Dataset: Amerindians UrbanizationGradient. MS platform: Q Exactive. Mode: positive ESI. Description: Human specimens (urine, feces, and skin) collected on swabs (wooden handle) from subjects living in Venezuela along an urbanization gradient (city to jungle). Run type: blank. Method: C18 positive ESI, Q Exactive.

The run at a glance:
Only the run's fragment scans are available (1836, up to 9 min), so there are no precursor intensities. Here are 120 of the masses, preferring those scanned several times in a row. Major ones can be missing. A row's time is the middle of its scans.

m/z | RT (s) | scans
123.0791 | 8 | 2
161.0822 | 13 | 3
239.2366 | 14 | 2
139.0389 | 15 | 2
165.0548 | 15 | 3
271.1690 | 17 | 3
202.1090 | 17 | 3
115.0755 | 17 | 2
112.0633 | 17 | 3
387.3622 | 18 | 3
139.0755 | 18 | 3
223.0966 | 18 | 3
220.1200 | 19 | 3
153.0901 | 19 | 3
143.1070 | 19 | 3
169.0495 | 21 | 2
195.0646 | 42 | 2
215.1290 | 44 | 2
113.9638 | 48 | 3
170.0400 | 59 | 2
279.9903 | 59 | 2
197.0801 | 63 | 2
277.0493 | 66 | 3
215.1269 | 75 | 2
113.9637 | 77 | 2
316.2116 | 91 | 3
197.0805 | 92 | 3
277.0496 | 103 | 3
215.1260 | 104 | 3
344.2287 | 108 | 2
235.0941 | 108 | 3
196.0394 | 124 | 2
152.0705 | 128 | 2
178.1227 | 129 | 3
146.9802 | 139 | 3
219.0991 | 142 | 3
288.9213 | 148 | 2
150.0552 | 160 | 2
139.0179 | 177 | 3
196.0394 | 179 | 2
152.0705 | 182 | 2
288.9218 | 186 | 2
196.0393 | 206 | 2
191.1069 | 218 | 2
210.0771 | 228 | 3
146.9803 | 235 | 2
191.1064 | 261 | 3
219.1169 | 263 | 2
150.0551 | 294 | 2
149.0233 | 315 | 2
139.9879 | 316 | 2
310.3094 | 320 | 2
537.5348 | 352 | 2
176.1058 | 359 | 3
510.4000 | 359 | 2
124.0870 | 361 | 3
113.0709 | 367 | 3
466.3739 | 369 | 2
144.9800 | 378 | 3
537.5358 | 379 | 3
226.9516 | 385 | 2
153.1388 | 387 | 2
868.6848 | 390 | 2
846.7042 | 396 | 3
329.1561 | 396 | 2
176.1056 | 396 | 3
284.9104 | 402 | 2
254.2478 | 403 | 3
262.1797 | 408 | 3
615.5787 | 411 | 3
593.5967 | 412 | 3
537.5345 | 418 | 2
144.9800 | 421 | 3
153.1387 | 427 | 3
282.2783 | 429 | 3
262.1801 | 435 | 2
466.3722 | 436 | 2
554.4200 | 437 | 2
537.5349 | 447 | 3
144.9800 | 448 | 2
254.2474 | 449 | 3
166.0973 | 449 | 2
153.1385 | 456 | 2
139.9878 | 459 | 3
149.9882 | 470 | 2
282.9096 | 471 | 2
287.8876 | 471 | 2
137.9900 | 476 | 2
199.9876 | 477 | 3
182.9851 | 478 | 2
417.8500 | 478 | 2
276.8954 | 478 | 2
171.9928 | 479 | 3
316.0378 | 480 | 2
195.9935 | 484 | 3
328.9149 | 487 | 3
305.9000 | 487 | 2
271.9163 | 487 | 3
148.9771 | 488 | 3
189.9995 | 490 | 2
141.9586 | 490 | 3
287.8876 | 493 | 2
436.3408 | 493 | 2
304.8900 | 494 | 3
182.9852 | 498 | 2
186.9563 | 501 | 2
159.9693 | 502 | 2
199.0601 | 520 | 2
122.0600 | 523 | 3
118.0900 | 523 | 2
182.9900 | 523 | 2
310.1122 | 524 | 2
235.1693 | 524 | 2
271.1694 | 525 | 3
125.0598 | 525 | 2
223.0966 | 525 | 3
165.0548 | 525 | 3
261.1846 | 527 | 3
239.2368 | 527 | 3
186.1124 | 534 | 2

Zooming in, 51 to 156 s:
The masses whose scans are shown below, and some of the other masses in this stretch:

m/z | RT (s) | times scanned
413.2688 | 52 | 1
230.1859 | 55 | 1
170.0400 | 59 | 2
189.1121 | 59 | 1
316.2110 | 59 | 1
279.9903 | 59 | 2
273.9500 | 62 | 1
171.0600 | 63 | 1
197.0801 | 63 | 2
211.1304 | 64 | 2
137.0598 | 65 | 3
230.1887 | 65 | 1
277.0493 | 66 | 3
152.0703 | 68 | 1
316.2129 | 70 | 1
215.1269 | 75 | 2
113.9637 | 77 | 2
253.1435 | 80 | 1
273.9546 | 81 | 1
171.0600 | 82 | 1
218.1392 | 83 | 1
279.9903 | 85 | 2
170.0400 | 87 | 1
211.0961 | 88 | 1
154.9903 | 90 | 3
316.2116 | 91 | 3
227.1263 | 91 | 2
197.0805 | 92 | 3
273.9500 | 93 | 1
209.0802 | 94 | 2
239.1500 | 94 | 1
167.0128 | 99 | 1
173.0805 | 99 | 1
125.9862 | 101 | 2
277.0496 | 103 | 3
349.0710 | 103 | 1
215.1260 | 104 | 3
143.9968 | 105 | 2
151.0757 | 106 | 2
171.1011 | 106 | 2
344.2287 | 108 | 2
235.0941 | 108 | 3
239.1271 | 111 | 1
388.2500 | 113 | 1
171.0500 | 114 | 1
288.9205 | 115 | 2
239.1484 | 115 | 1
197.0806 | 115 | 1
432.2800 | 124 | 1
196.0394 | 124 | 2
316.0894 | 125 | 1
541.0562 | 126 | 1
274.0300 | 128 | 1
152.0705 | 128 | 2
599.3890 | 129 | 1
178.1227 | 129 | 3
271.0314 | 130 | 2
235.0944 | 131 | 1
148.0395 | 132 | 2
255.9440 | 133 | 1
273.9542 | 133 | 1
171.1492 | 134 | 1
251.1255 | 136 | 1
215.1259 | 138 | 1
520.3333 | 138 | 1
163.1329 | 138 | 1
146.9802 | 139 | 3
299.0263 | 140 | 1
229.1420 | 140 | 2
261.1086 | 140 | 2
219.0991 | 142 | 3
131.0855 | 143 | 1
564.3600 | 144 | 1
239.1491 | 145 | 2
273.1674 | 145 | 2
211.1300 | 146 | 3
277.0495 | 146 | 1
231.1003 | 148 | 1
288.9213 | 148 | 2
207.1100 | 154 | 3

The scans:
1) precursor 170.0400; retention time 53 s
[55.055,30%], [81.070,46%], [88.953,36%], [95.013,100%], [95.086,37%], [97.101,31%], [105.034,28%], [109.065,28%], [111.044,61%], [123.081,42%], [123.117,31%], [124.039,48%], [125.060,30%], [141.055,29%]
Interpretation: Small ions: 125.060 C7H9O2+, 111.044 C6H7O2+, 109.065 C7H9O+, 95.013 C5H3O2+, 55.055 C4H7+. No formula scored well. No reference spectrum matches.

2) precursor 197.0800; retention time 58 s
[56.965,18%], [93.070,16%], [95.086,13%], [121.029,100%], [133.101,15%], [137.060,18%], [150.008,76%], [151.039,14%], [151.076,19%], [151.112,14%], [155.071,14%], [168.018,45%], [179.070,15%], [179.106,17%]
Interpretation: C10H13O4+; most likely C10H12O4 as [M+H]+. No structure assigned.
Peak formulas, by exact mass: 93.070 C7H9+ loss of C3H4O4; 95.086 C7H11+ loss of C3H2O4; 121.029 C7H5O2+ loss of C3H8O2; 137.060 C8H9O2+ loss of C2H4O2; 151.039 C8H7O3+ loss of C2H6O; 151.076 C9H11O2+ loss of CH2O2; 155.071 C8H11O3+ loss of C2H2O; 179.070 C10H11O3+ loss of H2O

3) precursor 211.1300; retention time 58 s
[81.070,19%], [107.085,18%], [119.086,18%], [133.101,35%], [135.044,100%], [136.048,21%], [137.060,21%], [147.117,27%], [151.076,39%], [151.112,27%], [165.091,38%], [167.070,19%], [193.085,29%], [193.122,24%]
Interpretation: No formula scored well. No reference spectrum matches.

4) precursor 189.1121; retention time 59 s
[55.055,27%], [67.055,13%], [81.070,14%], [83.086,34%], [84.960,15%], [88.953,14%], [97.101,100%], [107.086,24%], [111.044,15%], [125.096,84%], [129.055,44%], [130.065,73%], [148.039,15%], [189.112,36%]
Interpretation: C9H17O4+; most likely C9H16O4 as [M+H]+. No structure assigned.
Peak formulas, by exact mass: 55.055 C4H7+ loss of C5H10O4; 67.055 C5H7+ loss of C4H10O4; 81.070 C6H9+ loss of C3H8O4; 83.086 C6H11+ loss of C3H6O4; 97.101 C7H13+ loss of C2H4O4; 107.086 C8H11+; 111.044 C6H7O2+; 125.096 C8H13O+ loss of CH2O2 + H2O; 129.055 C6H9O3+ loss of C3H8O; 189.112 C9H17O4+ (precursor)

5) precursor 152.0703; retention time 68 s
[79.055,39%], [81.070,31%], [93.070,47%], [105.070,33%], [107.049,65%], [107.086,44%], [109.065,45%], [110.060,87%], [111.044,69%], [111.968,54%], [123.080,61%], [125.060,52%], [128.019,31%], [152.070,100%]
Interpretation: Ion formula C8H10NO2+; adduct and structure open.
Peak formulas, by exact mass: 79.055 C6H7+ loss of C2H3NO2; 81.070 C6H9+ loss of C2HNO2; 93.070 C7H9+ loss of CHNO2; 107.049 C7H7O+ loss of CH3NO; 109.065 C7H9O+ loss of HNCO; 110.060 C6H8NO+ loss of C2H2O; 111.044 C6H7O2+ loss of C2H3N; 125.060 C7H9O2+ loss of HCN; 152.070 C8H10NO2+ (precursor)

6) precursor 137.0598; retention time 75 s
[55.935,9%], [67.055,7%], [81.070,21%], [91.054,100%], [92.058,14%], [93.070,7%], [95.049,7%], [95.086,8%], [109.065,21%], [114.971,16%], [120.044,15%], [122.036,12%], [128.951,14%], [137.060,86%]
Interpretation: Ion formula C8H9O2+; adduct and structure open.
Peak formulas, by exact mass: 67.055 C5H7+ loss of C3H2O2; 81.070 C6H9+ loss of C2O2; 91.054 C7H7+ loss of CH2O2; 93.070 C7H9+ loss of CO2; 95.049 C6H7O+ loss of C2H2O; 109.065 C7H9O+ loss of CO; 122.036 C7H6O2+•; 137.060 C8H9O2+ (precursor)

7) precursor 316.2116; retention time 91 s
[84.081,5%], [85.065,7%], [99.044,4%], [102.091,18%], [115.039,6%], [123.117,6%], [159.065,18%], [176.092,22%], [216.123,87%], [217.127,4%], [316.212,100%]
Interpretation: [M+H]+ of C16H29NO5; best candidate, uncertain: COC(=O)CCC(=O)OCCN1C(C)(C)CC(O)CC1(C)C.
Structure candidates for C16H29NO5 [M+H]+, most likely first: 0.65 COC(=O)CCC(=O)OCCN1C(C)(C)CC(O)CC1(C)C; 0.06 C=C(CC(=O)OC)OOCCN1C(C)(C)CC(O)CC1(C)C; 0.03 COC(=O)CCC(=O)OCCN1C(C)(C)CCC(O)C1(C)C; 0.26 other
Peak formulas, by exact mass: 84.081 C5H10N+; 85.065 C5H9O+; 99.044 C5H7O2+; 102.091 C5H12NO+; 115.039 C5H7O3+; 123.117 C9H15+ loss of C7H15NO5; 159.065 C7H11O4+ loss of C9H19NO; 176.092 C7H14NO4+ loss of C9H16O; 216.123 C10H18NO4+ loss of C6H12O; 316.212 C16H30NO5+ (precursor)

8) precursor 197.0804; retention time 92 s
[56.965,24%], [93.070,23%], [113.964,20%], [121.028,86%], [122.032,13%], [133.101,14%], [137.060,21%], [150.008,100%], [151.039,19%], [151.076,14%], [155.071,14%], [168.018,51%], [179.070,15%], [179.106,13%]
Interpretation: Mass differences fit H2O to 179.070, C2H2O to 155.071, C2H6O to 151.039, C2H4O2 to 137.060. Small ions: 155.071 C8H11O3+, 93.070 C7H9+. No formula scored well. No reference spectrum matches.

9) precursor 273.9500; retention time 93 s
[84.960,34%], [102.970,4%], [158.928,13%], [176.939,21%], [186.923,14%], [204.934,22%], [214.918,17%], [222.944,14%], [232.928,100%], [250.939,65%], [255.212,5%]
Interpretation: Reads as inorganic or metal-containing ion.

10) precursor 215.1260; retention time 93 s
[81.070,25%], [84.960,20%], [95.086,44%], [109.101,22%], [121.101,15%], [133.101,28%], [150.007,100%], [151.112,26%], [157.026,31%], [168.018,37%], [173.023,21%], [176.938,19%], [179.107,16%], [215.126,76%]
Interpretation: Tentative composition C9H20NaO4+. This spectrum alone may not be enough to confirm it. Some main peaks are unassigned, so the spectrum may be mixed.

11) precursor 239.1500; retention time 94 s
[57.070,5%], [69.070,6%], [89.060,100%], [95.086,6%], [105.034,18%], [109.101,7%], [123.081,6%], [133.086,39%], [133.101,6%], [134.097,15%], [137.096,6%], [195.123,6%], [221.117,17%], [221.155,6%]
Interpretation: [M+H]+ of C10H22O6; a weak lead is pentaethylene glycol, OCCOCCOCCOCCOCCO or something close to it. This scan alone may not settle the call.
Structure candidates for C10H22O6 [M+H]+, most likely first: 0.40 pentaethylene glycol, OCCOCCOCCOCCOCCO; 0.07 2-[1-[1-[1-(2-hydroxyethoxy)ethoxy]ethoxy]ethoxy]ethanol, CC(OCCO)OC(C)OC(C)OCCO; 0.53 other
Peak formulas, by exact mass: 57.070 C4H9+ loss of C6H14O6; 69.070 C5H9+; 89.060 C4H9O2+ loss of C6H14O4; 95.086 C7H11+; 105.034 C7H5O+; 109.101 C8H13+; 123.081 C8H11O+; 133.086 C6H13O3+ loss of C4H10O3; 137.096 C9H13O+; 195.123 C8H19O5+ loss of C2H4O

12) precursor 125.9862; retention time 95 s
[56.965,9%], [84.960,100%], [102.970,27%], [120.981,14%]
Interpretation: Reads as calcium adduct ion (CaC3H4NO2+).

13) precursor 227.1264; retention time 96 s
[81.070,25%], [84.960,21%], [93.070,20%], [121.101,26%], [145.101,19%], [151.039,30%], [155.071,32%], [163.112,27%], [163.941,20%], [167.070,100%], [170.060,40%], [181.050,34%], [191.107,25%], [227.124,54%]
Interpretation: Mass differences fit CH2O2 + H2O to 163.112. Small ions: 155.071 C8H11O3+, 121.101 C9H13+, 93.070 C7H9+, 81.070 C6H9+. No formula scored well. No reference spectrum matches.

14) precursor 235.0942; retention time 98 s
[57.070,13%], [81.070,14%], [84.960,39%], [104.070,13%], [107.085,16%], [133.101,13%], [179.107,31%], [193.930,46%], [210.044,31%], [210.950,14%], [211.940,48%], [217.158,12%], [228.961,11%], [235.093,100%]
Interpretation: Tentative composition C11H16NaO4+. This scan alone may not settle the call.

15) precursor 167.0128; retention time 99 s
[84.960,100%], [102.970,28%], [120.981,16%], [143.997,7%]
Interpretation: Reads as inorganic or metal-containing ion.

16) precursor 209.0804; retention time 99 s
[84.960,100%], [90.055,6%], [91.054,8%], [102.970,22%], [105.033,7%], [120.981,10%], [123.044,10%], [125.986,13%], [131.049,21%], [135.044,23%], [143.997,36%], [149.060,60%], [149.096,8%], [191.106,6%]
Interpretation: Ion formula C11H13O4+; adduct and structure open. This scan alone may not settle the call. Some main peaks are unassigned, so the spectrum may be mixed.

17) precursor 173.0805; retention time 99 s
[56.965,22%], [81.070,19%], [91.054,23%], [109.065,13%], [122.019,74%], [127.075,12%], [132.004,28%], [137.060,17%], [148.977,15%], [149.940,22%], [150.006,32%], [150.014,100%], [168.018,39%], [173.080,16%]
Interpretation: Ion formula C8H13O4+; adduct and structure open. This scan alone may not settle the call. Some main peaks are unassigned, so the spectrum may be mixed.

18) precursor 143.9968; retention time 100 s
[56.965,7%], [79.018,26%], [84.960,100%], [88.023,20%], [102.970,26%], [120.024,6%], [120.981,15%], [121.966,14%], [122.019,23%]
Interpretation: Reads as inorganic or metal-containing ion. This scan alone may not settle the call.

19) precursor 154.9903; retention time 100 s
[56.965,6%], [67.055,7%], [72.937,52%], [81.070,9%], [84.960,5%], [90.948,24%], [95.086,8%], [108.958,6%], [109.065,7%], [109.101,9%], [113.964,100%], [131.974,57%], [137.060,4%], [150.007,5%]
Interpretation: Reads as inorganic or metal-containing ion.

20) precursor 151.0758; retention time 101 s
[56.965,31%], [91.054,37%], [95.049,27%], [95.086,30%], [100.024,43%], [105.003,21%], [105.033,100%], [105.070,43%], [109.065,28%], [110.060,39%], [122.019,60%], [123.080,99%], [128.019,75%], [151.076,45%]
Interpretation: C9H11O2+; most likely C9H10O2 as [M+H]+. No structure assigned.
Structure candidates for C9H10O2 [M+H]+, most likely first: 0.05 Phenylacetylcarbinol, CC(=O)C(O)c1ccccc1; 0.05 Hydrocinnamic acid, O=C(O)CCc1ccccc1; 0.90 other
Peak formulas, by exact mass: 91.054 C7H7+ loss of C2H4O2; 95.049 C6H7O+ loss of C3H4O; 95.086 C7H11+ loss of C2O2; 105.033 C7H5O+ loss of C2H6O; 105.070 C8H9+ loss of CH2O2; 109.065 C7H9O+ loss of C2H2O; 123.080 C8H11O+ loss of CO; 151.076 C9H11O2+ (precursor)

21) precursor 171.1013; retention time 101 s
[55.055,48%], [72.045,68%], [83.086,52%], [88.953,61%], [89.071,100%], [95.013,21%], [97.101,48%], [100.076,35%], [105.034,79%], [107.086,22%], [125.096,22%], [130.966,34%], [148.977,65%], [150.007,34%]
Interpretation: Ion formula C9H15O3+; adduct and structure open. This scan alone may not settle the call. Some main peaks are unassigned, so the spectrum may be mixed.

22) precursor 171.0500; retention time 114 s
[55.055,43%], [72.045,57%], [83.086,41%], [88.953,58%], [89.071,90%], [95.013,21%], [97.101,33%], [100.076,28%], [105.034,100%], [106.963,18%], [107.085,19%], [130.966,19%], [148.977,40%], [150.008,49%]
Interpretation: Small ions: 100.076 C5H10NO+, 72.045 C3H6NO+. No formula scored well. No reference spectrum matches.

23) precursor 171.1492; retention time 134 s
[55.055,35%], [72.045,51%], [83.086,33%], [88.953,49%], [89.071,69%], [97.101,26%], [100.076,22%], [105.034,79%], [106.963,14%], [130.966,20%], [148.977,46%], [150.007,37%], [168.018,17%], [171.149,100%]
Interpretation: Tentative composition C9H19N2O+.

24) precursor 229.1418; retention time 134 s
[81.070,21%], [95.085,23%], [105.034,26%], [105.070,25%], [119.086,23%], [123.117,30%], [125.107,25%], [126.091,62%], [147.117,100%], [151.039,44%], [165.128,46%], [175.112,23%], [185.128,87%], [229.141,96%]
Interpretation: Small ions: 165.128 C11H17O+, 125.107 C7H13N2+, 123.117 C9H15+, 95.085 C7H11+, 81.070 C6H9+. No formula scored well. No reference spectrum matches.

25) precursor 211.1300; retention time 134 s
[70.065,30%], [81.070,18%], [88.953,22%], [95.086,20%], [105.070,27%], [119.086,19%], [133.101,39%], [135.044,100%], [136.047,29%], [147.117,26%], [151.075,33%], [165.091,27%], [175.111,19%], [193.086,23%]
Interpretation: No formula scored well. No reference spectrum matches.

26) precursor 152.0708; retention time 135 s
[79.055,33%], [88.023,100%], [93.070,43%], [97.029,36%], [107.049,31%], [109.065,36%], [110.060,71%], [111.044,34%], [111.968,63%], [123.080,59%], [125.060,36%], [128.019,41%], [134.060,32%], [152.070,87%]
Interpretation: Ion formula C8H10NO2+; adduct and structure open.

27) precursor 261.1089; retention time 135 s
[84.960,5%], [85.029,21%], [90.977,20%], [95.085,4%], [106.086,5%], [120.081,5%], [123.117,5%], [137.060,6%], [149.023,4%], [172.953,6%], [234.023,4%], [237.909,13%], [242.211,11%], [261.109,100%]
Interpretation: Small ions: 123.117 C9H15+, 106.086 C4H12NO2+, 95.085 C7H11+, 85.029 C4H5O2+. No formula scored well. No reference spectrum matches.

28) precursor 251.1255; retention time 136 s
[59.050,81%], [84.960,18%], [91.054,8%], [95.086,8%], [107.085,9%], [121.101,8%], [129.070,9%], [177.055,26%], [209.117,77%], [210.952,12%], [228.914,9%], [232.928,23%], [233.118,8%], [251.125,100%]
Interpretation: C12H20NaO4+; most likely C12H20O4 as [M+Na]+. No structure assigned. This scan alone may not settle the call.
Peak formulas, by exact mass: 59.050 C3H7O+ loss of C9H13NaO3; 91.054 C7H7+; 95.086 C7H11+ loss of C5H9NaO4; 107.085 C8H11+ loss of C4H9NaO4; 121.101 C9H13+ loss of C3H7NaO4; 129.070 C10H9+; 209.117 C12H17O3+; 251.125 C12H20NaO4+ (precursor)

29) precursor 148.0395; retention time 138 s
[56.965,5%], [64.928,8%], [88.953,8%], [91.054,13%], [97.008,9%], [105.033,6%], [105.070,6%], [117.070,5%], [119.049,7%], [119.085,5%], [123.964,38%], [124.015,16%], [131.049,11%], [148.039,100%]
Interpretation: Ion formula C8H6NO2+; adduct and structure open. This scan alone may not settle the call.

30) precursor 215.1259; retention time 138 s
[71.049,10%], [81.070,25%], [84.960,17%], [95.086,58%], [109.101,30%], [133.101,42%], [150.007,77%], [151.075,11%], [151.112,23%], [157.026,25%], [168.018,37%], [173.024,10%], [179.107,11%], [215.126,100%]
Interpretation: Tentative composition C9H20NaO4+. This spectrum alone may not be enough to confirm it.

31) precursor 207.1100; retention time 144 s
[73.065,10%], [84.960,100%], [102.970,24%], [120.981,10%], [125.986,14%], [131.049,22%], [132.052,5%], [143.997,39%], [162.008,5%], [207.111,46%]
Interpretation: Ion formula C9H16N2NaO2+; adduct and structure open. This ion alone may not settle the call. Some main peaks are unassigned, so the spectrum may be mixed.

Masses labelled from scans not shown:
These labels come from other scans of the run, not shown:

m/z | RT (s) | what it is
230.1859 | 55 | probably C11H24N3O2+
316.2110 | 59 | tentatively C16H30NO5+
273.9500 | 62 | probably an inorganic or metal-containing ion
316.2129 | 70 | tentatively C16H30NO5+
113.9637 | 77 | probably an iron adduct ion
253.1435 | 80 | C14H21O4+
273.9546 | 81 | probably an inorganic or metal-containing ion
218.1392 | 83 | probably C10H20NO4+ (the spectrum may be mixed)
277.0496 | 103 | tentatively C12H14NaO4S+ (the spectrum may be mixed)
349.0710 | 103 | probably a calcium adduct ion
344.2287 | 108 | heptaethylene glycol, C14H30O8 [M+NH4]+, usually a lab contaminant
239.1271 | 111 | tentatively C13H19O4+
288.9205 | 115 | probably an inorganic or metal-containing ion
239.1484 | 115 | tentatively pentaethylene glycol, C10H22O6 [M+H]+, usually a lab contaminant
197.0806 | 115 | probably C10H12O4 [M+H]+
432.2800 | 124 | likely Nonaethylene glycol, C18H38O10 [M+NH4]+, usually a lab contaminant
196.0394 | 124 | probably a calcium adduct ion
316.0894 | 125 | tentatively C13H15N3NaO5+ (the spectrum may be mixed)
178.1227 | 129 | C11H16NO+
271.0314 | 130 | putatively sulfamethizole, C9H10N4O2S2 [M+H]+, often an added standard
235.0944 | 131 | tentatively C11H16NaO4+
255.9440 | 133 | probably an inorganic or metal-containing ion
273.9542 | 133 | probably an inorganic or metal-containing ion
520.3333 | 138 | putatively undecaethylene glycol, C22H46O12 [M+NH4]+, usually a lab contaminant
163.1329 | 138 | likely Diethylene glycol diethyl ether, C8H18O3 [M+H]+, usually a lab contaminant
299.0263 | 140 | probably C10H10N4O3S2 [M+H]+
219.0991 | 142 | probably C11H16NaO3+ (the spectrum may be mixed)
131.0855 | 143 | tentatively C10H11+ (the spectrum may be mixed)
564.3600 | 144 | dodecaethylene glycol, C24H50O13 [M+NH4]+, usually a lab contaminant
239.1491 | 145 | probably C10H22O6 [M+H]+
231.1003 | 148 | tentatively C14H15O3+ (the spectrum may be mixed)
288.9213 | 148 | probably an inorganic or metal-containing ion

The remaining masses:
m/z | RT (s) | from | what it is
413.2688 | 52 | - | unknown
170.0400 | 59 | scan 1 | unknown
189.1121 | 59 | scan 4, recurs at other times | probably C9H16O4 [M+H]+ (perhaps background, or a peak's tail)
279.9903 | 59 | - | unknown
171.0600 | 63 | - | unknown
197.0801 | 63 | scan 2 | probably C10H12O4 [M+H]+
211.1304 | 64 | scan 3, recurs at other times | unknown (perhaps background, or a peak's tail)
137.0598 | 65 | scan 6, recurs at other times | C8H9O2+ (perhaps background, or a peak's tail)
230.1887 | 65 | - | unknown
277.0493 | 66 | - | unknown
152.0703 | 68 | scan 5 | C8H10NO2+
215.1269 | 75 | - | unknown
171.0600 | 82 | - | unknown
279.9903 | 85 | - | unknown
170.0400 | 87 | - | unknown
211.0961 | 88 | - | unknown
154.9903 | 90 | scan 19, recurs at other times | probably an inorganic or metal-containing ion (perhaps background, or a peak's tail)
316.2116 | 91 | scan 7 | tentatively COC(=O)CCC(=O)OCCN1C(C)(C)CC(O)CC1(C)C, C16H29NO5 [M+H]+, usually a lab contaminant
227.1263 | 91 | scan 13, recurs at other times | unknown (perhaps background, or a peak's tail)
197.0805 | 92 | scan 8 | unknown
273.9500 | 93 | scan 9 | probably an inorganic or metal-containing ion
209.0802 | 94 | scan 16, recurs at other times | probably C11H13O4+ (the spectrum may be mixed) (perhaps background, or a peak's tail)
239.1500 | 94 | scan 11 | tentatively pentaethylene glycol or an isomer, C10H22O6 [M+H]+, usually a lab contaminant
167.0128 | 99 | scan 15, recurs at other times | probably an inorganic or metal-containing ion (perhaps background, or a peak's tail)
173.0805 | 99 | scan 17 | probably C8H13O4+ (the spectrum may be mixed)
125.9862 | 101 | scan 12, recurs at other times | probably a calcium adduct ion (perhaps background, or a peak's tail)
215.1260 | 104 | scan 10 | tentatively C9H20NaO4+ (the spectrum may be mixed)
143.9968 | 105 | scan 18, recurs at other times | probably an inorganic or metal-containing ion (perhaps background, or a peak's tail)
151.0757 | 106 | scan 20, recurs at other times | probably C9H10O2 [M+H]+ (perhaps background, or a peak's tail)
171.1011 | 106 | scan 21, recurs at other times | probably C9H15O3+ (the spectrum may be mixed) (perhaps background, or a peak's tail)
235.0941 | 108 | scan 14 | tentatively C11H16NaO4+
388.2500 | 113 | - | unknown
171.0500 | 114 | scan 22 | unknown
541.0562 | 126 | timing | probably [2M+H]+ of the molecule that gives 271.0314 (putatively sulfamethizole), often an added standard
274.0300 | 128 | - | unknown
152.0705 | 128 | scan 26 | probably C8H10NO2+
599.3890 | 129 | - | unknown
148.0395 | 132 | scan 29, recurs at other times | probably C8H6NO2+ (perhaps background, or a peak's tail)
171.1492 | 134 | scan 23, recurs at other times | tentatively C9H19N2O+ (perhaps background, or a peak's tail)
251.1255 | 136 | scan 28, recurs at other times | probably C12H20O4 [M+Na]+ (perhaps background, or a peak's tail)
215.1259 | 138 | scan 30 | tentatively C9H20NaO4+
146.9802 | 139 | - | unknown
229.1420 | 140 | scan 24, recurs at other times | unknown (perhaps background, or a peak's tail)
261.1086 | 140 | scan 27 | unknown
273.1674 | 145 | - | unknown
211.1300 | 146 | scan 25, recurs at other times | unknown (perhaps background, or a peak's tail)
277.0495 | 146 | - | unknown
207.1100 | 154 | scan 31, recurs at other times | probably C9H16N2NaO2+ (the spectrum may be mixed) (perhaps background, or a peak's tail)

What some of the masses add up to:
- At 130 s, 2 masses probably come from one molecule, putatively sulfamethizole (C9H10N4O2S2), often an added standard: 271.0314 [M+H]+ and 541.0562 [2M+H]+.